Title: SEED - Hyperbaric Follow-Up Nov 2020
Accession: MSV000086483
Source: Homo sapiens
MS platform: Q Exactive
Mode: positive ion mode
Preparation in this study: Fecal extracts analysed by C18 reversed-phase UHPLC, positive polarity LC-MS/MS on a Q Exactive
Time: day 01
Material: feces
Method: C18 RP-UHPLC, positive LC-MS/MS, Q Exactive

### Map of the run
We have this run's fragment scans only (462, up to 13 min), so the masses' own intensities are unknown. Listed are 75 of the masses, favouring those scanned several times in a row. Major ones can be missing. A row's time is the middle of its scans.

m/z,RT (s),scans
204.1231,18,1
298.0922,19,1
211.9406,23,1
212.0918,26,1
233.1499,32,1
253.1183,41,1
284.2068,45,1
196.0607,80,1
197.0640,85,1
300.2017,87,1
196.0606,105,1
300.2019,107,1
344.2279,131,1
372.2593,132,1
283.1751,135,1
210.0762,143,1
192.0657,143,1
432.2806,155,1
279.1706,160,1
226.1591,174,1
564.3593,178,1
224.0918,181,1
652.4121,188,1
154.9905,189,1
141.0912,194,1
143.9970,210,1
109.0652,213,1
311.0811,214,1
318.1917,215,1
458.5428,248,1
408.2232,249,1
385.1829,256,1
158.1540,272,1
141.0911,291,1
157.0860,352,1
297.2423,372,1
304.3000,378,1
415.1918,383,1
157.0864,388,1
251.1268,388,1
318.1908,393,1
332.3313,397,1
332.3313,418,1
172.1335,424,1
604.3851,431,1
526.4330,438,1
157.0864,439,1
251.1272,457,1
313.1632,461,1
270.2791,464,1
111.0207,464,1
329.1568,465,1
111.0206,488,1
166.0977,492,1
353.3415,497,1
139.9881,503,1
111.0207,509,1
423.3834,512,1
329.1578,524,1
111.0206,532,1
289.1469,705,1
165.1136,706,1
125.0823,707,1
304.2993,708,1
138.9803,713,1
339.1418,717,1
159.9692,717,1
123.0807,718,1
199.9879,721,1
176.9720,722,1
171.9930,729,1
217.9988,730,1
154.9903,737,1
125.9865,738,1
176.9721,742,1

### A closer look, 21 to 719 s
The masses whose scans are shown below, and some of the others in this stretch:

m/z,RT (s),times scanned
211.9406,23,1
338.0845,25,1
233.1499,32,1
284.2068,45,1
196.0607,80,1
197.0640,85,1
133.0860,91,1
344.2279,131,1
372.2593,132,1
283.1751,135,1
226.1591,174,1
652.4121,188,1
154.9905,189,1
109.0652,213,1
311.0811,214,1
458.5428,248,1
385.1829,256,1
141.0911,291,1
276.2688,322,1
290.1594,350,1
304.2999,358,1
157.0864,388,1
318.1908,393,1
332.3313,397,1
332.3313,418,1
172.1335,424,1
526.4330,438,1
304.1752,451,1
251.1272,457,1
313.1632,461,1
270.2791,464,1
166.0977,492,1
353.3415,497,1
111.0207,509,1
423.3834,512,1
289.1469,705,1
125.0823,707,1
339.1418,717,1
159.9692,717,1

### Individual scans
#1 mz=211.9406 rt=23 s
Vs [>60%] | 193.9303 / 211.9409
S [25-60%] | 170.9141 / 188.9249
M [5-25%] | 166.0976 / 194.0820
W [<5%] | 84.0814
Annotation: Likely inorganic or metal-containing ion. Confidence 0.80.

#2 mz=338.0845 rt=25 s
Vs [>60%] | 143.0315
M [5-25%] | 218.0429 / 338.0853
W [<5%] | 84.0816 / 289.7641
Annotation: Tentative composition C13H17NNaO8+. Confidence 0.78.
Peak formulas, by exact mass:
m/z 84.0816 C5H10N+
m/z 143.0315 C4H8NaO4+
m/z 218.0429 C9H9NNaO4+
m/z 338.0853 precursor

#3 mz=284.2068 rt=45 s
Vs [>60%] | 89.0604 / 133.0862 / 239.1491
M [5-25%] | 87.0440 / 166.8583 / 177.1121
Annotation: [M+NH4]+ of C12H26O6; best candidate, uncertain: 3,6,9,12,15-Pentaoxaheptadecan-1-ol, CCOCCOCCOCCOCCOCCO. Confidence 0.54. Class: Organooxygen compounds.
Chance of each structure for C12H26O6 [M+NH4]+:
3,6,9,12,15-Pentaoxaheptadecan-1-ol, CCOCCOCCOCCOCCOCCO 0.54
not listed 0.46
Peak formulas, by exact mass:
m/z 87.0440 C4H7O2+
m/z 89.0604 C4H9O2+
m/z 133.0862 C6H13O3+
m/z 239.1491 C10H23O6+ (C2H7N lost)

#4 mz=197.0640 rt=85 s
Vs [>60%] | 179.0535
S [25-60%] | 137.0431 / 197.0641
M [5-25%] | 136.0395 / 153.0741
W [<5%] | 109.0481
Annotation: The ion is C9H10NO4+. What was isolated is the M+1 isotope of that ion.

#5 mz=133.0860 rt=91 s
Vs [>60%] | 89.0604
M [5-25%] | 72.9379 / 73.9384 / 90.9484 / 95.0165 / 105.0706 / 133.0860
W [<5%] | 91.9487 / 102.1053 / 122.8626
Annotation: Ion C6H13O3+, likely [M+H]+ of C6H12O3; structure open. Confidence 0.86.
Chance of each structure:
Paraldehyde, CC1OC(C)OC(C)O1 as [M+H]+ 0.48
9-Crown-3, C1COCCOCCO1 as [M+H]+ 0.12
Triethylene glycol, OCCOCCOCCO as [M+H-H2O]+ 0.07
not listed 0.33
Peak formulas, by exact mass:
m/z 89.0604 C4H9O2+ (C2H4O lost)
m/z 133.0860 precursor

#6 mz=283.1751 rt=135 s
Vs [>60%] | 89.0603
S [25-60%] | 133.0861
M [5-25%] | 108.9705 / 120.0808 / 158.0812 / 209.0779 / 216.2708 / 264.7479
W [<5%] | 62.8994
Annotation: [M+H]+ of C12H26O7; best candidate, uncertain: Hexaethylene glycol, OCCOCCOCCOCCOCCOCCO. Confidence 0.64. Class: Organooxygen compounds.
Chance of each structure for C12H26O7 [M+H]+:
Hexaethylene glycol, OCCOCCOCCOCCOCCOCCO 0.64
not listed 0.36
Peak formulas, by exact mass:
m/z 89.0603 C4H9O2+
m/z 133.0861 C6H13O3+

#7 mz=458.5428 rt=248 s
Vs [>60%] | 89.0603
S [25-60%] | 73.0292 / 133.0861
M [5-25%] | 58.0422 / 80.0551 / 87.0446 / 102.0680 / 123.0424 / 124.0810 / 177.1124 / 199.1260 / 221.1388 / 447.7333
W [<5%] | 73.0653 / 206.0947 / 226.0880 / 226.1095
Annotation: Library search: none. No formula scored well. Fragments with one fitting formula: 133.0861 C6H13O3+, 89.0603 C4H9O2+, 87.0446 C4H7O2+, 73.0292 C3H5O2+.

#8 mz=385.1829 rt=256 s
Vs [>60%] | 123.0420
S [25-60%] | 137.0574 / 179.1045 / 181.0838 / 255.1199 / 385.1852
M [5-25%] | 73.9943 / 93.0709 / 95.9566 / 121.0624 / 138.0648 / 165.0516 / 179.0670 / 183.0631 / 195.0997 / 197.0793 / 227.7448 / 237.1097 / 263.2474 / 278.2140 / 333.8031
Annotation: Tentative composition C17H30NaO8+. Confidence 0.60.
Peak formulas, by exact mass:
m/z 93.0709 C7H9+
m/z 121.0624 C6H10NaO+
m/z 123.0420 C5H8NaO2+
m/z 137.0574 C6H10NaO2+
m/z 179.1045 C9H16NaO2+
m/z 181.0838 C8H14NaO3+
m/z 183.0631 C7H12NaO4+
m/z 195.0997 C9H16NaO3+
m/z 197.0793 C8H14NaO4+
m/z 237.1097 C11H18NaO4+
m/z 385.1852 precursor

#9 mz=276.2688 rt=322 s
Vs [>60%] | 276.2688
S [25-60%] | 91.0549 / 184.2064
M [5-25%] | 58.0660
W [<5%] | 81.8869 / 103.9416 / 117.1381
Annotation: [M]+ of C19H34N; probably Benzyl-dimethyl-decylammonium, CCCCCCCCCC[N+](C)(C)Cc1ccccc1 or a near isomer. Confidence 0.76. Class: Benzene and substituted derivatives.
Peak formulas, by exact mass:
m/z 58.0660 C3H8N+
m/z 91.0549 C7H7+
m/z 184.2064 C12H26N+ (C7H8 lost)
m/z 276.2688 precursor

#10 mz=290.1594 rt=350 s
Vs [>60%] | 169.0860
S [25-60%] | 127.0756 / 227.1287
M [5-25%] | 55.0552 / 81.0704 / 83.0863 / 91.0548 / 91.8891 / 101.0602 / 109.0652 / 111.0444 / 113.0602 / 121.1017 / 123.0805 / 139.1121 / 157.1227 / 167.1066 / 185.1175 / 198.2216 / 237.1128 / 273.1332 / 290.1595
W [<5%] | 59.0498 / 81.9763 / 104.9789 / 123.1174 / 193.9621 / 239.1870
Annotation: Ion C13H24NO6+, likely [M+NH4]+ of C13H20O6; structure open. Confidence 0.90.
Chance of each structure for C13H20O6 [M+NH4]+:
6,8-dioxotridecanedioic acid, O=C(O)CCCCC(=O)CC(=O)CCCCC(=O)O 0.05
CCC1CC(=O)OC(C)CC(=O)OC(C)CC(=O)O1 0.03
CC(C)(CC(=O)CC(=O)CC(C)(C)C(=O)O)C(=O)O (in silico) 0.03
not listed 0.89
Peak formulas, by exact mass:
m/z 55.0552 C4H7+
m/z 59.0498 C3H7O+
m/z 81.0704 C6H9+
m/z 83.0863 C6H11+
m/z 91.0548 C7H7+
m/z 101.0602 C5H9O2+
m/z 109.0652 C7H9O+
m/z 111.0444 C6H7O2+
m/z 113.0602 C6H9O2+
m/z 121.1017 C9H13+
m/z 123.1174 C9H15+
m/z 127.0756 C7H11O2+
m/z 139.1121 C9H15O+
m/z 157.1227 C9H17O2+
m/z 167.1066 C10H15O2+
m/z 169.0860 C9H13O3+
m/z 185.1175 C10H17O3+
m/z 227.1287 C12H19O4+ (CH5NO2 lost)
m/z 237.1128 C13H17O4+ (2 H2O + NH3 lost)
m/z 273.1332 C13H21O6+ (NH3 lost)
m/z 290.1595 precursor

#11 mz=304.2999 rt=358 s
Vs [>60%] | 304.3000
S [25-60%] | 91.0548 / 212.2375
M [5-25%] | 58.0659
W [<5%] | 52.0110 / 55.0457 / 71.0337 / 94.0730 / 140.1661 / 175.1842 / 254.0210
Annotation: [M]+ of C21H38N; a weak lead is Benzododecinium, CCCCCCCCCCCC[N+](C)(C)Cc1ccccc1 or something close to it. Confidence 0.69. Class: Benzene and substituted derivatives.
Peak formulas, by exact mass:
m/z 58.0659 C3H8N+
m/z 91.0548 C7H7+
m/z 212.2375 C14H30N+ (C7H8 lost)
m/z 304.3000 precursor

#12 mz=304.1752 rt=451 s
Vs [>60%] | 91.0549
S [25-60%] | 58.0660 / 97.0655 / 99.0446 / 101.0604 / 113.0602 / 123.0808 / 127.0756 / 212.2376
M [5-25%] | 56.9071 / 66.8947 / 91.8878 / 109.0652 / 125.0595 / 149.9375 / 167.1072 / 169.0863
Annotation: Tentative composition C14H26NO6+. Confidence 0.86.
Peak formulas, by exact mass:
m/z 58.0660 C3H8N+
m/z 91.0549 C7H7+
m/z 97.0655 C6H9O+
m/z 99.0446 C5H7O2+
m/z 101.0604 C5H9O2+
m/z 109.0652 C7H9O+
m/z 113.0602 C6H9O2+
m/z 125.0595 C7H9O2+
m/z 127.0756 C7H11O2+
m/z 167.1072 C10H15O2+
m/z 169.0863 C9H13O3+

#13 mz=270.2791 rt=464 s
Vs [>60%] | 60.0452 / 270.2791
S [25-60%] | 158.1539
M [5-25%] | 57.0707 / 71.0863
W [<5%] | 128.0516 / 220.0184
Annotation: Ion C17H36NO+, likely [M+H]+ of C17H35NO; structure open. Confidence 0.89.
Chance of each structure for C17H35NO [M+H]+:
N,N-bis(2-ethylhexyl)formamide, CCCCC(CC)CN(C=O)CC(CC)CCCC 0.27
N,N-dioctylformamide, CCCCCCCCN(C=O)CCCCCCCC 0.06
N-octylnonanamide, CCCCCCCCNC(=O)CCCCCCCC 0.04
not listed 0.63
Peak formulas, by exact mass:
m/z 57.0707 C4H9+
m/z 60.0452 C2H6NO+
m/z 71.0863 C5H11+
m/z 158.1539 C9H20NO+
m/z 270.2791 precursor

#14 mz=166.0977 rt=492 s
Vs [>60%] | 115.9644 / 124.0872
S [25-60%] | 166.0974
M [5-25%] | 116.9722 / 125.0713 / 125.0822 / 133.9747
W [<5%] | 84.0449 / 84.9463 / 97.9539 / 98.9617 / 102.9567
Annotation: Tentative composition C8H12N3O+. The call may need more than this one scan. Confidence 0.83.
Peak formulas, by exact mass:
m/z 84.0449 C4H6NO+ (C4H6N2 lost)
m/z 124.0872 C6H10N3+ (C2H2O lost)
m/z 125.0713 C6H9N2O+ (C2H3N lost)
m/z 166.0974 precursor

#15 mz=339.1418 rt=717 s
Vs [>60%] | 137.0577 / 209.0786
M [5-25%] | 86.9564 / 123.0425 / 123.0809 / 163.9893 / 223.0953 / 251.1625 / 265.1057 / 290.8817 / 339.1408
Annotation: Ion C15H24NaO7+, likely [M+Na]+ of C15H24O7; structure open. Confidence 0.90.
Peak formulas, by exact mass:
m/z 123.0425 C5H8NaO2+
m/z 137.0577 C6H10NaO2+
m/z 209.0786 C9H14NaO4+
m/z 223.0953 C10H16NaO4+
m/z 251.1625 C13H24NaO3+ (C2O4 lost)
m/z 265.1057 C12H18NaO5+ (C3H6O2 lost)
m/z 339.1408 precursor

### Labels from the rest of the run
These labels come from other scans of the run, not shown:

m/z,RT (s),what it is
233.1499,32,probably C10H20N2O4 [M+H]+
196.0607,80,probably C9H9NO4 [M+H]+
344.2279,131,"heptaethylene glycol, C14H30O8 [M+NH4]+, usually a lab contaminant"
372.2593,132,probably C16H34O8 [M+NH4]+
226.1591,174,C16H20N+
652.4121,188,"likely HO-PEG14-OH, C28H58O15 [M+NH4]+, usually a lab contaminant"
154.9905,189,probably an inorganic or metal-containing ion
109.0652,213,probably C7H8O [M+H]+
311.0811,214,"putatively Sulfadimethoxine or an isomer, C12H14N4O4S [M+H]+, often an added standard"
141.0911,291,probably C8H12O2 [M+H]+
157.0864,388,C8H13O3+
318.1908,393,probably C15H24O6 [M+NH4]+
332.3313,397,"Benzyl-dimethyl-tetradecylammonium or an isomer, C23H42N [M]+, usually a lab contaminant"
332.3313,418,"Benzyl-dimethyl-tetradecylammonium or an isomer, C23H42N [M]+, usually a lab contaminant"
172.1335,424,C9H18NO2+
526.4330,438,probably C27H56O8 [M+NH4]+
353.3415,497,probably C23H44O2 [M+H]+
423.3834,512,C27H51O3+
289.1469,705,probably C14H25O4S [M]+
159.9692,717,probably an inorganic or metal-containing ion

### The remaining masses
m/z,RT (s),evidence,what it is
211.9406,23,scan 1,probably an inorganic or metal-containing ion
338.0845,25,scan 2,tentatively C13H17NNaO8+
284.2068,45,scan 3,"tentatively 3,6,9,12,15-Pentaoxaheptadecan-1-ol, C12H26O6 [M+NH4]+, usually a lab contaminant"
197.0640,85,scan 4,perhaps an isotope peak of C9H10NO4+
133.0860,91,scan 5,probably C6H12O3 [M+H]+
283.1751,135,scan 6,"tentatively Hexaethylene glycol, C12H26O7 [M+H]+, usually a lab contaminant"
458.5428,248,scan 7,unassigned
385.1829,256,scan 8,tentatively C17H30NaO8+
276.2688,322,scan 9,"likely Benzyl-dimethyl-decylammonium or an isomer, C19H34N [M]+, usually a lab contaminant"
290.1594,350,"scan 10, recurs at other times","probably C13H20O6 [M+NH4]+ (perhaps background, or a peak's tail)"
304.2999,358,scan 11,"tentatively Benzododecinium or an isomer, C21H38N [M]+, usually a lab contaminant"
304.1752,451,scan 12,tentatively C14H26NO6+
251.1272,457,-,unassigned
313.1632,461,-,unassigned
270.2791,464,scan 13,probably C17H35NO [M+H]+
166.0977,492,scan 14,tentatively C8H12N3O+
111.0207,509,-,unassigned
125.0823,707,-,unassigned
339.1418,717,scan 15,probably C15H24O7 [M+Na]+